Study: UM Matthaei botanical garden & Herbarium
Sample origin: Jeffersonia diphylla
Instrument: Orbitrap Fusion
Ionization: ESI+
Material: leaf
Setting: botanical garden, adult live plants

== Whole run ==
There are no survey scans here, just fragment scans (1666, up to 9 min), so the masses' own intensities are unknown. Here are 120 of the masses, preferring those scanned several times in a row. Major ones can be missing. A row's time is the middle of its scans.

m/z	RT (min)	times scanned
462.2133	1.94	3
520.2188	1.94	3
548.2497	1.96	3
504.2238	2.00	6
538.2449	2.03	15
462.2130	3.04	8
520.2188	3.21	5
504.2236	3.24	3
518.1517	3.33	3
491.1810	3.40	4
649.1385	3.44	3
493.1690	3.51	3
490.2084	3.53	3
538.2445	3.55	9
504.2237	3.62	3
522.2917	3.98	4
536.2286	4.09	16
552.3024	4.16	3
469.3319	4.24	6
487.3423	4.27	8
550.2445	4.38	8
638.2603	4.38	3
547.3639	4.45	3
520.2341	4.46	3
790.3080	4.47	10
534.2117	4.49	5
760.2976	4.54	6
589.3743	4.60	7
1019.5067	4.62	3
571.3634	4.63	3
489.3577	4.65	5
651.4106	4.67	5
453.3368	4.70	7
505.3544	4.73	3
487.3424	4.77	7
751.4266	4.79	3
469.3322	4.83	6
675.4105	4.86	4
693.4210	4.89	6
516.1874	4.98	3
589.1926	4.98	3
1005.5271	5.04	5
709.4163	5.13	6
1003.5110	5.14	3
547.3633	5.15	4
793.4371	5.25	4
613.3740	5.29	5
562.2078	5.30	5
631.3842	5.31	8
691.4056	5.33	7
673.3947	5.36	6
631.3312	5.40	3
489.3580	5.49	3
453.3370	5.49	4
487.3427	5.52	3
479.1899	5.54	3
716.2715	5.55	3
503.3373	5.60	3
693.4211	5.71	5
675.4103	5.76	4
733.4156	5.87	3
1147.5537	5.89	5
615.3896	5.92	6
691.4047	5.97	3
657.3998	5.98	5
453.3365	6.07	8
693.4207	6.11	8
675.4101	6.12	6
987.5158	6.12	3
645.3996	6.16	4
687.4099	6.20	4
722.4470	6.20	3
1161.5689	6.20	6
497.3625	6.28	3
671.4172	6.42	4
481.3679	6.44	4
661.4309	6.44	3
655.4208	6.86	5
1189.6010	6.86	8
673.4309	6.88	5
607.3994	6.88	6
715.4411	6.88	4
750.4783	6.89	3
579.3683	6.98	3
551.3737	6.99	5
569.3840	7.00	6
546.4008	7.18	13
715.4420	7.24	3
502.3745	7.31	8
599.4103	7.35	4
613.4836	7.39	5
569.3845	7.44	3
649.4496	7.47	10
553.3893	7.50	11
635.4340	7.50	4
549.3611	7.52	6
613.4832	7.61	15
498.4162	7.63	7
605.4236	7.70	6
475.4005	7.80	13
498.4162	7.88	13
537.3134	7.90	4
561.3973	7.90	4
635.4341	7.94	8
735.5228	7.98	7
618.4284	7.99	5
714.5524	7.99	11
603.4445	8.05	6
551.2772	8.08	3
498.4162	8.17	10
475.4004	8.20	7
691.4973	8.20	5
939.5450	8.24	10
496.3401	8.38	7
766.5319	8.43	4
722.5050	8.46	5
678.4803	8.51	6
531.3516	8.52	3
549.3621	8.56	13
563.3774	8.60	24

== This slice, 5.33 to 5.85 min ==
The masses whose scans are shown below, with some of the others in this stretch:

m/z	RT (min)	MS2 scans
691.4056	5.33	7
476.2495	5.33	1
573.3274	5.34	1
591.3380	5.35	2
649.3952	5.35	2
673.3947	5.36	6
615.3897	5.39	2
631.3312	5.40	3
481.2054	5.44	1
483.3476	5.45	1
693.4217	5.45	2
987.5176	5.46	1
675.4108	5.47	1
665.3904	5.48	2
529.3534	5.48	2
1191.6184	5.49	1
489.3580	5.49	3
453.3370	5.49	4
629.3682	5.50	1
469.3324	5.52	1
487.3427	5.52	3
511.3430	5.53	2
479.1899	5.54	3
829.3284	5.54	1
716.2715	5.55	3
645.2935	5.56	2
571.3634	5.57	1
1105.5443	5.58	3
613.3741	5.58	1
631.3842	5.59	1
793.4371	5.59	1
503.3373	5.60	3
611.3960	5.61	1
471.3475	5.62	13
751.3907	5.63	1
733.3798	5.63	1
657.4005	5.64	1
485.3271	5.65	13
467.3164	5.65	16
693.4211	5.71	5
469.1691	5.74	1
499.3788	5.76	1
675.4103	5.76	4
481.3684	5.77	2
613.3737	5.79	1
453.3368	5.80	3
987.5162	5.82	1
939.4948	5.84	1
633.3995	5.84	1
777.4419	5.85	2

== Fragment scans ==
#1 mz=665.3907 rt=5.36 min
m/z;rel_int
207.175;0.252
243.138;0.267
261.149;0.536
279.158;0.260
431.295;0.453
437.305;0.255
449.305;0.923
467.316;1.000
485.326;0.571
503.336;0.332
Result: Ion C36H57O11+, likely [M+H]+ of C36H56O11; structure open. Confidence 0.82. Likely class: Prenol lipids.
Peak assignments: m/z 503.336 C30H47O6+; m/z 485.326 C30H45O5+; m/z 467.316 C30H43O4+; m/z 437.305 C29H41O3+; m/z 279.158 C16H23O4+; m/z 261.149 C16H21O3+; m/z 243.138 C16H19O2+; m/z 207.175 C14H23O+

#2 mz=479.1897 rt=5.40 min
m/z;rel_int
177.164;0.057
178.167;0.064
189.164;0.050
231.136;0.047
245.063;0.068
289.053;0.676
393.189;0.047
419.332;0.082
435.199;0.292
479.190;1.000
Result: Ion C22H32NaO10+, likely [M+Na]+ of C22H32O10; structure open. Confidence 0.91.
Structure candidates for C22H32O10 [M+Na]+, most likely first: 16% CC1=CC(=O)CC(C)(C)C1C=CC(C)OC1OC(COC(=O)CC(=O)O)C(O)C(O)C1O (in silico); 3% CC(=O)C=CC1C(C)=CC(OC2OC(COC(=O)CC(=O)O)C(O)C(O)C2O)CC1(C)C (in silico); 81% something else
Peak assignments: m/z 479.190 C22H32NaO10+ (precursor); m/z 435.199 C21H32NaO8+ (CO2 lost); m/z 393.189 C19H30NaO7+ (C3H2O3 lost); m/z 289.053 C9H14NaO9+; m/z 245.063 C8H14NaO7+; m/z 231.136 C13H20NaO2+; m/z 177.164 C13H21+

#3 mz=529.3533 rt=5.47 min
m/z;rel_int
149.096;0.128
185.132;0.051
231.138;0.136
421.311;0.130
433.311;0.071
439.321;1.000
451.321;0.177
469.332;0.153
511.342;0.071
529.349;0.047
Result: The ion is C32H49O6+. Confidence 1.00.
Peak assignments: m/z 529.349 C32H49O6+ (precursor); m/z 511.342 C32H47O5+ (H2O lost); m/z 469.332 C30H45O4+ (C2H4O2 lost); m/z 451.321 C30H43O3+ (C2H6O3 lost); m/z 439.321 C29H43O3+ (C3H6O3 lost); m/z 433.311 C30H41O2+; m/z 421.311 C29H41O2+; m/z 231.138 C15H19O2+; m/z 185.132 C14H17+; m/z 149.096 C10H13O+

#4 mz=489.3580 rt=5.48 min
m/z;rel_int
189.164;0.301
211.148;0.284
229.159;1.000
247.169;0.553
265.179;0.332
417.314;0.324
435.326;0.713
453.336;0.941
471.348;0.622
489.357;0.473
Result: [M+H-H2O]+ of C30H50O6; a weak lead is Gymnemagenin, CC1(C)CC2C3=CCC4C5(C)CCC(O)C(C)(CO)C5CCC4(C)C3(C)CC(O)C2(CO)C(O)C1O or something close to it. Confidence 0.56.
Structure candidates, most likely first: 32% Gymnemagenin, CC1(C)CC2C3=CCC4C5(C)CCC(O)C(C)(CO)C5CCC4(C)C3(C)CC(O)C2(CO)C(O)C1O as [M+H-H2O]+; 5% Aescigenin, CC1(C)CC2C3=CCC4C5(C)CCC(O)C(C)(CO)C5CCC4(C)C3(C)CC3OC1C(O)C32CO as [M+H]+; 4% CC1(C)CC2C3=CCC4C5(C)CCC(O)C(C)(CO)C5CCC4(C)C3(C)C=CC2(CO)C(O)C1O as [M+H]+; 3% CC12CCC3(C)C(=CCC4C5(C)CCC(O)C(C)(CO)C5CCC43C)C1CC(CO)(CO)CC2=O as [M+H]+; 56% something else
Peak assignments: m/z 489.357 C30H49O5+ (precursor); m/z 471.348 C30H47O4+ (H2O lost); m/z 453.336 C30H45O3+ (2 H2O lost); m/z 435.326 C30H43O2+ (3 H2O lost); m/z 417.314 C30H41O+; m/z 265.179 C16H25O3+; m/z 247.169 C16H23O2+; m/z 229.159 C16H21O+; m/z 211.148 C16H19+

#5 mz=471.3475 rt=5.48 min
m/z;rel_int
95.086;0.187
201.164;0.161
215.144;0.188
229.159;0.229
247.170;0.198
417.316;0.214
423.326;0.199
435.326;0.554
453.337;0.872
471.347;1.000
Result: The ion is C30H47O4+. Confidence 1.00. Likely class: Prenol lipids.
Peak assignments: m/z 471.347 C30H47O4+ (precursor); m/z 453.337 C30H45O3+ (H2O lost); m/z 435.326 C30H43O2+ (2 H2O lost); m/z 423.326 C29H43O2+ (CH4O2 lost); m/z 417.316 C30H41O+ (3 H2O lost); m/z 247.170 C16H23O2+; m/z 229.159 C16H21O+; m/z 215.144 C15H19O+; m/z 95.086 C7H11+

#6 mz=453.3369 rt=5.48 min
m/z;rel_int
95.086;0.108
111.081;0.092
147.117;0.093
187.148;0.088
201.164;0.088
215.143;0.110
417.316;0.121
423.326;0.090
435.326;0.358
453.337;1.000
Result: The ion is C30H45O3+. Possibly formed in the source. Confidence 1.00.
Peak assignments: m/z 453.337 C30H45O3+ (precursor); m/z 435.326 C30H43O2+ (H2O lost); m/z 423.326 C29H43O2+ (CH2O lost); m/z 417.316 C30H41O+ (2 H2O lost); m/z 215.143 C15H19O+; m/z 111.081 C7H11O+; m/z 95.086 C7H11+

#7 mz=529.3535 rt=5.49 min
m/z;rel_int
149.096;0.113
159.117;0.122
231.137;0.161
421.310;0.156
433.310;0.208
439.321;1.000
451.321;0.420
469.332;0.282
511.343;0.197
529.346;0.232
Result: The ion is C32H49O6+. Confidence 1.00.
Peak assignments: m/z 511.343 C32H47O5+ (H2O lost); m/z 469.332 C30H45O4+ (C2H4O2 lost); m/z 451.321 C30H43O3+ (C2H6O3 lost); m/z 439.321 C29H43O3+ (C3H6O3 lost); m/z 433.310 C30H41O2+; m/z 421.310 C29H41O2+; m/z 231.137 C15H19O2+; m/z 149.096 C10H13O+

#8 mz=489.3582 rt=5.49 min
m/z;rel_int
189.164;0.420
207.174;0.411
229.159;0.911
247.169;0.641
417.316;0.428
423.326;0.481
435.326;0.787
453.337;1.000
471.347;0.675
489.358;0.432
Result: [M+H-H2O]+ of C30H50O6; a weak lead is Gymnemagenin, CC1(C)CC2C3=CCC4C5(C)CCC(O)C(C)(CO)C5CCC4(C)C3(C)CC(O)C2(CO)C(O)C1O or something close to it. Confidence 0.65.
Structure candidates, most likely first: 28% Gymnemagenin, CC1(C)CC2C3=CCC4C5(C)CCC(O)C(C)(CO)C5CCC4(C)C3(C)CC(O)C2(CO)C(O)C1O as [M+H-H2O]+; 6% Aescigenin, CC1(C)CC2C3=CCC4C5(C)CCC(O)C(C)(CO)C5CCC4(C)C3(C)CC3OC1C(O)C32CO as [M+H]+; 6% Bemeuxin, CC1(C)CC2C3=CCC4C5(C)CCC(=O)C(C)(C)C5CCC4(C)C3(C)CC(O)C2(CO)C(O)C1O as [M+H]+; 4% Camelliagenin B, CC1(C)CC(O)C2(CO)C(O)CC3(C)C(=CCC4C5(C)CCC(O)C(C)(C=O)C5CCC43C)C2C1 as [M+H]+; 56% something else
Peak assignments: m/z 489.358 C30H49O5+ (precursor); m/z 471.347 C30H47O4+ (H2O lost); m/z 453.337 C30H45O3+ (2 H2O lost); m/z 435.326 C30H43O2+ (3 H2O lost); m/z 423.326 C29H43O2+; m/z 417.316 C30H41O+; m/z 247.169 C16H23O2+; m/z 229.159 C16H21O+; m/z 207.174 C14H23O+

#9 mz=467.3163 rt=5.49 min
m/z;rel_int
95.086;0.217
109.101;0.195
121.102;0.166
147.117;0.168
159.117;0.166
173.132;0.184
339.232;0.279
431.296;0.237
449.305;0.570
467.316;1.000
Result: Level 3: related to the [M+H-H2O]+ ion of Asiatic Acid, CC1CCC2(C(=O)O)CCC3(C)C(=CCC4C5(C)CC(O)C(O)C(C)(CO)C5CCC43C)C2C1C, with -H4 (-4.0313 Da). That gives C30H43O4+. The scaffold is a hypothesis.
Peak assignments: m/z 467.316 C30H43O4+ (precursor); m/z 449.305 C30H41O3+ (H2O lost); m/z 431.296 C30H39O2+ (2 H2O lost); m/z 109.101 C8H13+; m/z 95.086 C7H11+

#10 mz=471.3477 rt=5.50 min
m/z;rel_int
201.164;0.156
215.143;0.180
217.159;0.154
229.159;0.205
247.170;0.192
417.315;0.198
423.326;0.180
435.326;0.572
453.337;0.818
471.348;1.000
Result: The ion is C30H47O4+. Confidence 1.00. Likely class: Prenol lipids.
Peak assignments: m/z 471.348 C30H47O4+ (precursor); m/z 453.337 C30H45O3+ (H2O lost); m/z 435.326 C30H43O2+ (2 H2O lost); m/z 423.326 C29H43O2+ (CH4O2 lost); m/z 417.315 C30H41O+ (3 H2O lost); m/z 247.170 C16H23O2+; m/z 229.159 C16H21O+; m/z 217.159 C15H21O+; m/z 215.143 C15H19O+

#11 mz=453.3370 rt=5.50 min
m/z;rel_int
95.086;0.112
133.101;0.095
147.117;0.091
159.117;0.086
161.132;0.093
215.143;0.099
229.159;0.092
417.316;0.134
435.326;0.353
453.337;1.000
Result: The ion is C30H45O3+. Confidence 1.00. Likely class: Prenol lipids. Possibly formed in the source.
Peak assignments: m/z 453.337 C30H45O3+ (precursor); m/z 435.326 C30H43O2+ (H2O lost); m/z 417.316 C30H41O+ (2 H2O lost); m/z 229.159 C16H21O+; m/z 215.143 C15H19O+; m/z 95.086 C7H11+

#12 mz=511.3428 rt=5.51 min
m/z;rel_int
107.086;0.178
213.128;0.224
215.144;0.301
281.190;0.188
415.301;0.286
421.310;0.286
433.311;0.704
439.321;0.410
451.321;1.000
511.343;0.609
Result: The ion is C32H47O5+. Confidence 1.00.
Peak assignments: m/z 511.343 C32H47O5+ (precursor); m/z 451.321 C30H43O3+ (C2H4O2 lost); m/z 439.321 C29H43O3+ (C3H4O2 lost); m/z 433.311 C30H41O2+ (C2H6O3 lost); m/z 421.310 C29H41O2+ (C3H6O3 lost); m/z 415.301 C30H39O+; m/z 281.190 C20H25O+; m/z 215.144 C15H19O+; m/z 213.128 C15H17O+; m/z 107.086 C8H11+

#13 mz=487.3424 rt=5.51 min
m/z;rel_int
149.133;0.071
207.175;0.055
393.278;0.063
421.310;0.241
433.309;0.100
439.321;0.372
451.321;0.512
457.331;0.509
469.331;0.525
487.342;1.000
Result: The ion is C30H47O5+. Confidence 1.00.
Peak assignments: m/z 487.342 C30H47O5+ (precursor); m/z 469.331 C30H45O4+ (H2O lost); m/z 457.331 C29H45O4+ (CH2O lost); m/z 451.321 C30H43O3+ (2 H2O lost); m/z 439.321 C29H43O3+ (CH4O2 lost); m/z 433.309 C30H41O2+ (3 H2O lost); m/z 421.310 C29H41O2+; m/z 393.278 C27H37O2+; m/z 207.175 C14H23O+

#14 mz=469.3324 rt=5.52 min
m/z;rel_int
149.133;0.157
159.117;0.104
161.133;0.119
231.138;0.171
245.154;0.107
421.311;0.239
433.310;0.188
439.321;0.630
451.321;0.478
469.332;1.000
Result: The ion is C30H45O4+. Confidence 1.00.
Peak assignments: m/z 469.332 C30H45O4+ (precursor); m/z 451.321 C30H43O3+ (H2O lost); m/z 439.321 C29H43O3+ (CH2O lost); m/z 433.310 C30H41O2+ (2 H2O lost); m/z 421.311 C29H41O2+ (CH4O2 lost); m/z 245.154 C16H21O2+; m/z 231.138 C15H19O2+

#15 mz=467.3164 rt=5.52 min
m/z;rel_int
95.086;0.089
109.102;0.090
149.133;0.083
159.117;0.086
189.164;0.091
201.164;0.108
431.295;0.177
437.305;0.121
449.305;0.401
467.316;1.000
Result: The ion is C30H43O4+. Confidence 1.00.
Peak assignments: m/z 467.316 C30H43O4+ (precursor); m/z 449.305 C30H41O3+ (H2O lost); m/z 437.305 C29H41O3+ (CH2O lost); m/z 431.295 C30H39O2+ (2 H2O lost); m/z 109.102 C8H13+; m/z 95.086 C7H11+

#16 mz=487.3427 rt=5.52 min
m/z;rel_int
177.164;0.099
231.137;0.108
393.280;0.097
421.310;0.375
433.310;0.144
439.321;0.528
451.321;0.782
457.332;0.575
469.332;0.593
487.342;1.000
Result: The ion is C30H47O5+. Confidence 1.00.
Peak assignments: m/z 487.342 C30H47O5+ (precursor); m/z 469.332 C30H45O4+ (H2O lost); m/z 457.332 C29H45O4+ (CH2O lost); m/z 451.321 C30H43O3+ (2 H2O lost); m/z 439.321 C29H43O3+ (CH4O2 lost); m/z 433.310 C30H41O2+ (3 H2O lost); m/z 421.310 C29H41O2+; m/z 393.280 C27H37O2+; m/z 231.137 C15H19O2+; m/z 177.164 C13H21+

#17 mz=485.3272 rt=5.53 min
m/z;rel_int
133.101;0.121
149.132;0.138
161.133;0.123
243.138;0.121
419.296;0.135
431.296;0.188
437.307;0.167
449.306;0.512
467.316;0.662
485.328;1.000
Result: The ion is C30H45O5+. Confidence 0.99.
Peak assignments: m/z 485.328 C30H45O5+ (precursor); m/z 467.316 C30H43O4+ (H2O lost); m/z 449.306 C30H41O3+ (2 H2O lost); m/z 437.307 C29H41O3+ (CH4O2 lost); m/z 431.296 C30H39O2+ (3 H2O lost); m/z 419.296 C29H39O2+; m/z 243.138 C16H19O2+

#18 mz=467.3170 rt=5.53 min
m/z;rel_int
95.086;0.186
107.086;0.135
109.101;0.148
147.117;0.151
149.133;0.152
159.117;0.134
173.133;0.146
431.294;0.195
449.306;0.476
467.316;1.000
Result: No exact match. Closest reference: Asiatic Acid, CC1CCC2(C(=O)O)CCC3(C)C(=CCC4C5(C)CC(O)C(O)C(C)(CO)C5CCC43C)C2C1C ([M+H-H2O]+ 471.3469), shifted by -4.0313 (-H4). Ion formula C30H43O4+. The link is tentative.
Peak assignments: m/z 467.316 C30H43O4+ (precursor); m/z 449.306 C30H41O3+ (H2O lost); m/z 431.294 C30H39O2+ (2 H2O lost); m/z 109.101 C8H13+; m/z 107.086 C8H11+; m/z 95.086 C7H11+

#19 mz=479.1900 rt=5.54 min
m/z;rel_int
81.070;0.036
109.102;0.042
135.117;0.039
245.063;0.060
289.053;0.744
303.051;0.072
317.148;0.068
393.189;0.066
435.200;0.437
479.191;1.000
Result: Ion C22H32NaO10+, likely [M+Na]+ of C22H32O10; structure open. Confidence 0.94.
Structure candidates for C22H32O10 [M+Na]+, most likely first: 16% CC1=CC(=O)CC(C)(C)C1C=CC(C)OC1OC(COC(=O)CC(=O)O)C(O)C(O)C1O (in silico); 3% CC(=O)C=CC1C(C)=CC(OC2OC(COC(=O)CC(=O)O)C(O)C(O)C2O)CC1(C)C (in silico); 81% something else
Peak assignments: m/z 479.191 C22H32NaO10+ (precursor); m/z 435.200 C21H32NaO8+ (CO2 lost); m/z 393.189 C19H30NaO7+ (C3H2O3 lost); m/z 289.053 C9H14NaO9+; m/z 245.063 C8H14NaO7+; m/z 135.117 C10H15+; m/z 109.102 C8H13+; m/z 81.070 C6H9+

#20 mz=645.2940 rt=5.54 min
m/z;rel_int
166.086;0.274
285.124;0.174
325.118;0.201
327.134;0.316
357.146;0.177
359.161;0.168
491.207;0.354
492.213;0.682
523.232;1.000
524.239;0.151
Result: Ion C35H41N4O8+, likely [M+H]+ of C35H40N4O8; structure open. Confidence 0.99. Likely class: Tetrapyrroles and derivatives.
Peak assignments: m/z 524.239 C28H34N3O7+; m/z 492.213 C27H30N3O6+; m/z 491.207 C29H31O7+; m/z 359.161 C19H23N2O5+; m/z 357.146 C19H21N2O5+; m/z 327.134 C18H19N2O4+; m/z 325.118 C18H17N2O4+; m/z 285.124 C16H17N2O3+; m/z 166.086 C9H12NO2+

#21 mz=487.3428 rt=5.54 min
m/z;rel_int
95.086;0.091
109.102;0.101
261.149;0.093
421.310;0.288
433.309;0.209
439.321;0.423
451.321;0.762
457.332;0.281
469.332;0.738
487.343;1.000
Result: The ion is C30H47O5+. Confidence 1.00.
Peak assignments: m/z 487.343 C30H47O5+ (precursor); m/z 469.332 C30H45O4+ (H2O lost); m/z 457.332 C29H45O4+ (CH2O lost); m/z 451.321 C30H43O3+ (2 H2O lost); m/z 439.321 C29H43O3+ (CH4O2 lost); m/z 433.309 C30H41O2+ (3 H2O lost); m/z 421.310 C29H41O2+; m/z 261.149 C16H21O3+; m/z 109.102 C8H13+; m/z 95.086 C7H11+

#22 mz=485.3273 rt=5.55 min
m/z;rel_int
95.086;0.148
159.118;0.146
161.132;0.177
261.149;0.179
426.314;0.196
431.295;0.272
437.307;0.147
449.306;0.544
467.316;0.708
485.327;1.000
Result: The ion is C30H45O5+. Confidence 0.95.
Peak assignments: m/z 485.327 C30H45O5+ (precursor); m/z 467.316 C30H43O4+ (H2O lost); m/z 449.306 C30H41O3+ (2 H2O lost); m/z 437.307 C29H41O3+ (CH4O2 lost); m/z 431.295 C30H39O2+ (3 H2O lost); m/z 426.314 C28H42O3+•; m/z 261.149 C16H21O3+; m/z 95.086 C7H11+

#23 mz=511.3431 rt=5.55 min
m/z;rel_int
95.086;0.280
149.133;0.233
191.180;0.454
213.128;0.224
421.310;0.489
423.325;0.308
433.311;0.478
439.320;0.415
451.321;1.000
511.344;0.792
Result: The ion is C32H47O5+. Confidence 1.00.
Peak assignments: m/z 511.344 C32H47O5+ (precursor); m/z 451.321 C30H43O3+ (C2H4O2 lost); m/z 439.320 C29H43O3+ (C3H4O2 lost); m/z 433.311 C30H41O2+ (C2H6O3 lost); m/z 423.325 C29H43O2+ (C3H4O3 lost); m/z 421.310 C29H41O2+ (C3H6O3 lost); m/z 213.128 C15H17O+; m/z 191.180 C14H23+; m/z 95.086 C7H11+

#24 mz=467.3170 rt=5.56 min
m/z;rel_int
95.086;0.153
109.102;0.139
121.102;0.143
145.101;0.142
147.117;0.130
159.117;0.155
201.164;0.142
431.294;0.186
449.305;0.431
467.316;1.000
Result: Level 3: related to the [M+H-H2O]+ ion of Asiatic Acid, CC1CCC2(C(=O)O)CCC3(C)C(=CCC4C5(C)CC(O)C(O)C(C)(CO)C5CCC43C)C2C1C, with -H4 (-4.0313 Da). Ion formula C30H43O4+. The link is tentative.
Peak assignments: m/z 467.316 C30H43O4+ (precursor); m/z 449.305 C30H41O3+ (H2O lost); m/z 431.294 C30H39O2+ (2 H2O lost); m/z 145.101 C11H13+; m/z 109.102 C8H13+; m/z 95.086 C7H11+

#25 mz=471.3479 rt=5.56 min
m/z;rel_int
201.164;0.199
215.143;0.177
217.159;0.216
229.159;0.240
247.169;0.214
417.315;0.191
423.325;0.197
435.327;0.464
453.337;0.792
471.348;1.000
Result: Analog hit: Arjungenin | CC1(C)CCC2(C(=O)O)CCC3(C)C(=CCC4C5(C)CC(O)C(O)C(C)(CO)C5CCC43C)C2C1O | [M+H-H2O]+ | delta -15.9949 | -O. Ion formula C30H47O4+. The scaffold is a hypothesis.
Peak assignments: m/z 471.348 C30H47O4+ (precursor); m/z 453.337 C30H45O3+ (H2O lost); m/z 435.327 C30H43O2+ (2 H2O lost); m/z 423.325 C29H43O2+ (CH4O2 lost); m/z 417.315 C30H41O+ (3 H2O lost); m/z 229.159 C16H21O+; m/z 217.159 C15H21O+

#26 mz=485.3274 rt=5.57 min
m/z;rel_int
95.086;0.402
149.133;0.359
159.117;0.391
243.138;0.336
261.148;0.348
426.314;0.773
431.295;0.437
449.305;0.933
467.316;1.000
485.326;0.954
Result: The ion is C30H45O5+. Possibly formed in the source. Confidence 1.00.
Peak assignments: m/z 485.326 C30H45O5+ (precursor); m/z 467.316 C30H43O4+ (H2O lost); m/z 449.305 C30H41O3+ (2 H2O lost); m/z 431.295 C30H39O2+ (3 H2O lost); m/z 426.314 C28H42O3+•; m/z 261.148 C16H21O3+; m/z 243.138 C16H19O2+; m/z 95.086 C7H11+

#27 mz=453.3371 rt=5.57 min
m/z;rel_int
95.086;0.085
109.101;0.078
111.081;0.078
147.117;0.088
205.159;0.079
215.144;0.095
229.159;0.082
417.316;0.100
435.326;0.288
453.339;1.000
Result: The ion is C30H45O3+. Confidence 0.99.
Peak assignments: m/z 453.339 C30H45O3+ (precursor); m/z 435.326 C30H43O2+ (H2O lost); m/z 417.316 C30H41O+ (2 H2O lost); m/z 229.159 C16H21O+; m/z 215.144 C15H19O+; m/z 111.081 C7H11O+; m/z 109.101 C8H13+; m/z 95.086 C7H11+

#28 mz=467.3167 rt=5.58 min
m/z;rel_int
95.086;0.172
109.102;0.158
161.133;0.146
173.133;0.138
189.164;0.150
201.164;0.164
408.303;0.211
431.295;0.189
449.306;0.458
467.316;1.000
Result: The ion is C30H43O4+. Confidence 1.00.
Peak assignments: m/z 467.316 C30H43O4+ (precursor); m/z 449.306 C30H41O3+ (H2O lost); m/z 431.295 C30H39O2+ (2 H2O lost); m/z 408.303 C28H40O2+•; m/z 109.102 C8H13+; m/z 95.086 C7H11+

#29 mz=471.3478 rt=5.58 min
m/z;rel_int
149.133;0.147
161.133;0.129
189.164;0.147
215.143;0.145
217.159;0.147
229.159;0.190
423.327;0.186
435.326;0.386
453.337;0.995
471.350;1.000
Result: The ion is C30H47O4+. Confidence 1.00. Likely class: Prenol lipids.
Peak assignments: m/z 471.350 C30H47O4+ (precursor); m/z 453.337 C30H45O3+ (H2O lost); m/z 435.326 C30H43O2+ (2 H2O lost); m/z 423.327 C29H43O2+ (CH4O2 lost); m/z 229.159 C16H21O+; m/z 217.159 C15H21O+; m/z 215.143 C15H19O+

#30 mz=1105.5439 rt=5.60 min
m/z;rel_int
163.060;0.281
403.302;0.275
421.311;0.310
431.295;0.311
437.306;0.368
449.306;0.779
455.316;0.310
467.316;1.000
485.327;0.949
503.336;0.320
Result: Ion C53H85O24+, likely [M+H]+ of C53H84O24; structure open. Confidence 0.94. Likely class: Prenol lipids.
Peak assignments: m/z 503.336 C30H47O6+; m/z 485.327 C30H45O5+; m/z 467.316 C30H43O4+; m/z 455.316 C29H43O4+; m/z 449.306 C30H41O3+; m/z 437.306 C29H41O3+; m/z 431.295 C30H39O2+; m/z 421.311 C29H41O2+; m/z 403.302 C29H39O+; m/z 163.060 C6H11O5+

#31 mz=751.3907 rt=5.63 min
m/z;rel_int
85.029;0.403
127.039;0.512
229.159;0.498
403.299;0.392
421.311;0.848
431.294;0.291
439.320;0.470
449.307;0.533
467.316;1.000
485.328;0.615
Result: Ion C39H59O14+, likely [M+H]+ of C39H58O14; structure open. Confidence 0.95.
Structure candidates for C39H58O14 [M+H]+, most likely first: 10% CC1(C)CCC2(C(=O)O)CCC3(C)C(=CCC4C5(C)CC(O)C(O)C(C)(C(=O)OC6OC(COC(=O)CC(=O)O)C(O)C(O)C6O)C5CCC43C)C2C1; 90% something else
Peak assignments: m/z 485.328 C30H45O5+; m/z 467.316 C30H43O4+; m/z 449.307 C30H41O3+; m/z 439.320 C29H43O3+; m/z 431.294 C30H39O2+; m/z 421.311 C29H41O2+; m/z 403.299 C29H39O+; m/z 229.159 C16H21O+; m/z 127.039 C6H7O3+; m/z 85.029 C4H5O2+

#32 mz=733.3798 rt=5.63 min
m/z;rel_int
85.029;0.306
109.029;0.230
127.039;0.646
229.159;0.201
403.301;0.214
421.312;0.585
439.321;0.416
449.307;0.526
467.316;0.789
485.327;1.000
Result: Appears at about the same time as scan 31, and together they fit one molecule, C39H58O14, as [M+H]+ there and [M+H-H2O]+ here. That would make the ion C39H57O13+.
Peak assignments: m/z 485.327 C30H45O5+; m/z 467.316 C30H43O4+; m/z 449.307 C30H41O3+; m/z 439.321 C29H43O3+; m/z 421.312 C29H41O2+; m/z 403.301 C29H39O+; m/z 229.159 C16H21O+; m/z 127.039 C6H7O3+; m/z 109.029 C6H5O2+; m/z 85.029 C4H5O2+

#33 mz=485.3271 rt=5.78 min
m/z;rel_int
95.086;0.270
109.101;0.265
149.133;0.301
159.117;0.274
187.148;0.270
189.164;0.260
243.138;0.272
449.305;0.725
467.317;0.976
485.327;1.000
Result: The ion is C30H45O5+. Confidence 1.00.
Peak assignments: m/z 485.327 C30H45O5+ (precursor); m/z 467.317 C30H43O4+ (H2O lost); m/z 449.305 C30H41O3+ (2 H2O lost); m/z 243.138 C16H19O2+; m/z 109.101 C8H13+; m/z 95.086 C7H11+

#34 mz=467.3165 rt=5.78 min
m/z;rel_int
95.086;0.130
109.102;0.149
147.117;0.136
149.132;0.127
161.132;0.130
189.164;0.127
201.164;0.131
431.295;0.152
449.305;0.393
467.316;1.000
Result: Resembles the [M+H-H2O]+ spectrum of Asiatic Acid (CC1CCC2(C(=O)O)CCC3(C)C(=CCC4C5(C)CC(O)C(O)C(C)(CO)C5CCC43C)C2C1C, m/z 471.3469); the precursor differs by -H4. Ion formula C30H43O4+. The formula is firmer than the structure.
Peak assignments: m/z 467.316 C30H43O4+ (precursor); m/z 449.305 C30H41O3+ (H2O lost); m/z 431.295 C30H39O2+ (2 H2O lost); m/z 109.102 C8H13+; m/z 95.086 C7H11+

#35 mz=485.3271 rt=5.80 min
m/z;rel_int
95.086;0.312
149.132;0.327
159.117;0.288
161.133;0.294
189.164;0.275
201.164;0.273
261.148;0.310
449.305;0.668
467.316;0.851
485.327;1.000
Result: The ion is C30H45O5+. Confidence 1.00.
Peak assignments: m/z 485.327 C30H45O5+ (precursor); m/z 467.316 C30H43O4+ (H2O lost); m/z 449.305 C30H41O3+ (2 H2O lost); m/z 261.148 C16H21O3+; m/z 95.086 C7H11+

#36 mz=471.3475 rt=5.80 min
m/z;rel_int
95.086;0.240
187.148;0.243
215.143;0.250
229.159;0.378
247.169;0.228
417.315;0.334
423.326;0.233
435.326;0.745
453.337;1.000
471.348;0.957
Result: The ion is C30H47O4+. Confidence 1.00. Likely class: Prenol lipids.
Peak assignments: m/z 471.348 C30H47O4+ (precursor); m/z 453.337 C30H45O3+ (H2O lost); m/z 435.326 C30H43O2+ (2 H2O lost); m/z 423.326 C29H43O2+ (CH4O2 lost); m/z 417.315 C30H41O+ (3 H2O lost); m/z 247.169 C16H23O2+; m/z 229.159 C16H21O+; m/z 215.143 C15H19O+; m/z 95.086 C7H11+

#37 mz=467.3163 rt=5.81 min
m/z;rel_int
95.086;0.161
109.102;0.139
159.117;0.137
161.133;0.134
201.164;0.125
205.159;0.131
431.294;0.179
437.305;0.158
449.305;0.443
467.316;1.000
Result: The ion is C30H43O4+. Confidence 1.00.
Peak assignments: m/z 467.316 C30H43O4+ (precursor); m/z 449.305 C30H41O3+ (H2O lost); m/z 437.305 C29H41O3+ (CH2O lost); m/z 431.294 C30H39O2+ (2 H2O lost); m/z 109.102 C8H13+; m/z 95.086 C7H11+

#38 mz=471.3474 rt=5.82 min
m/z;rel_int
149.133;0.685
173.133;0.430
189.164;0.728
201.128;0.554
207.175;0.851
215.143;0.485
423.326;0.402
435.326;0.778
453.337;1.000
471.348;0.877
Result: The ion is C30H47O4+. Confidence 1.00.
Peak assignments: m/z 471.348 C30H47O4+ (precursor); m/z 453.337 C30H45O3+ (H2O lost); m/z 435.326 C30H43O2+ (2 H2O lost); m/z 423.326 C29H43O2+ (CH4O2 lost); m/z 215.143 C15H19O+; m/z 207.175 C14H23O+; m/z 201.128 C14H17O+

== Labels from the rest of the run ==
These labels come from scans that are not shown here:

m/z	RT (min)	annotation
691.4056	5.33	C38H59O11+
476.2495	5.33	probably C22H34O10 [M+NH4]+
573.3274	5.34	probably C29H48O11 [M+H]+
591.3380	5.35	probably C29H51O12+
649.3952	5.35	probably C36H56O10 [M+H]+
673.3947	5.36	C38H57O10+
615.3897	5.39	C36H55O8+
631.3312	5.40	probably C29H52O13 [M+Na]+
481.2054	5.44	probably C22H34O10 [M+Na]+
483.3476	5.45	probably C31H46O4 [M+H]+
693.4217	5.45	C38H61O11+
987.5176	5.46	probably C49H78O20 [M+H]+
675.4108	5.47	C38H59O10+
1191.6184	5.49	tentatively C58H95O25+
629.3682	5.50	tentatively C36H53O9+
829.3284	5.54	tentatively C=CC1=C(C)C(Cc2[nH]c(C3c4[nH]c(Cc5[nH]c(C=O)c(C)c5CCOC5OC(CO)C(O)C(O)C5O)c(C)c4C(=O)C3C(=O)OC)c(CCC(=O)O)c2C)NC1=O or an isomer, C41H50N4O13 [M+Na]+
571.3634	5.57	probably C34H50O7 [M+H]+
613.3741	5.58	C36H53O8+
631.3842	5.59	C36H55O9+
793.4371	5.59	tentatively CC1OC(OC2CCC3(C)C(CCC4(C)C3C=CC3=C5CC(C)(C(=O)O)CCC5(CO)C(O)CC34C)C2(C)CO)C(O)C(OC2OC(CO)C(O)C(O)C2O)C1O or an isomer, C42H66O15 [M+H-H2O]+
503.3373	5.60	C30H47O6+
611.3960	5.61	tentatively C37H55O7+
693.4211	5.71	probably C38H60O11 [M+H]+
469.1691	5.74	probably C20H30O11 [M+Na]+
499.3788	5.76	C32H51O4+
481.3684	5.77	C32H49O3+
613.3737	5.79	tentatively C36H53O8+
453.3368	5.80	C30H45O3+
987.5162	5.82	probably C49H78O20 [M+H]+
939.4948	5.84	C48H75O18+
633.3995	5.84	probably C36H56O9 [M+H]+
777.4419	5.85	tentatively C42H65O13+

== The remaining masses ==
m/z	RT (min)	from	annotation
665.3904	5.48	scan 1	probably C36H56O11 [M+H]+
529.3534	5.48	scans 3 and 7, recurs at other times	C32H49O6+ (perhaps background, or a peak's tail)
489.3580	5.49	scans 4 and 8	tentatively Gymnemagenin or an isomer, C30H50O6 [M+H-H2O]+
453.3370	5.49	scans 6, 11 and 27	C30H45O3+
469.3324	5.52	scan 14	C30H45O4+
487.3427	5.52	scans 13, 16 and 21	C30H47O5+
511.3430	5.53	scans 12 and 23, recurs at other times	C32H47O5+ (perhaps background, or a peak's tail)
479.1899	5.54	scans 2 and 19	probably C22H32O10 [M+Na]+
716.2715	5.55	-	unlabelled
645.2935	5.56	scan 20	probably C35H40N4O8 [M+H]+
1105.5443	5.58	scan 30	probably C53H84O24 [M+H]+
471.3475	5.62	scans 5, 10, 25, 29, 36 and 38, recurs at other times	C30H47O4+ (perhaps background, or a peak's tail)
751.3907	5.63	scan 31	probably C39H58O14 [M+H]+
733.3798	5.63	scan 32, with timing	probably [M+H-H2O]+ of the molecule that gives 751.3907 (C39H58O14)
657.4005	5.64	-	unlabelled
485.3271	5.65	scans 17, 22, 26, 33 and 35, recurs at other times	C30H45O5+ (perhaps background, or a peak's tail)
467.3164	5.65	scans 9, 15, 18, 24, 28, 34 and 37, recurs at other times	C30H43O4+ (perhaps background, or a peak's tail)
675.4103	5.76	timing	probably [M+H-H2O]+ of the molecule that gives 693.4211 (C38H60O11)

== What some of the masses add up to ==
- At 5.63 min, 2 masses probably come from one molecule, C39H58O14: 751.3907 [M+H]+ and 733.3798 [M+H-H2O]+.
- At 5.71 min, 2 masses probably come from one molecule, C38H60O11: 693.4211 [M+H]+ and 675.4103 [M+H-H2O]+.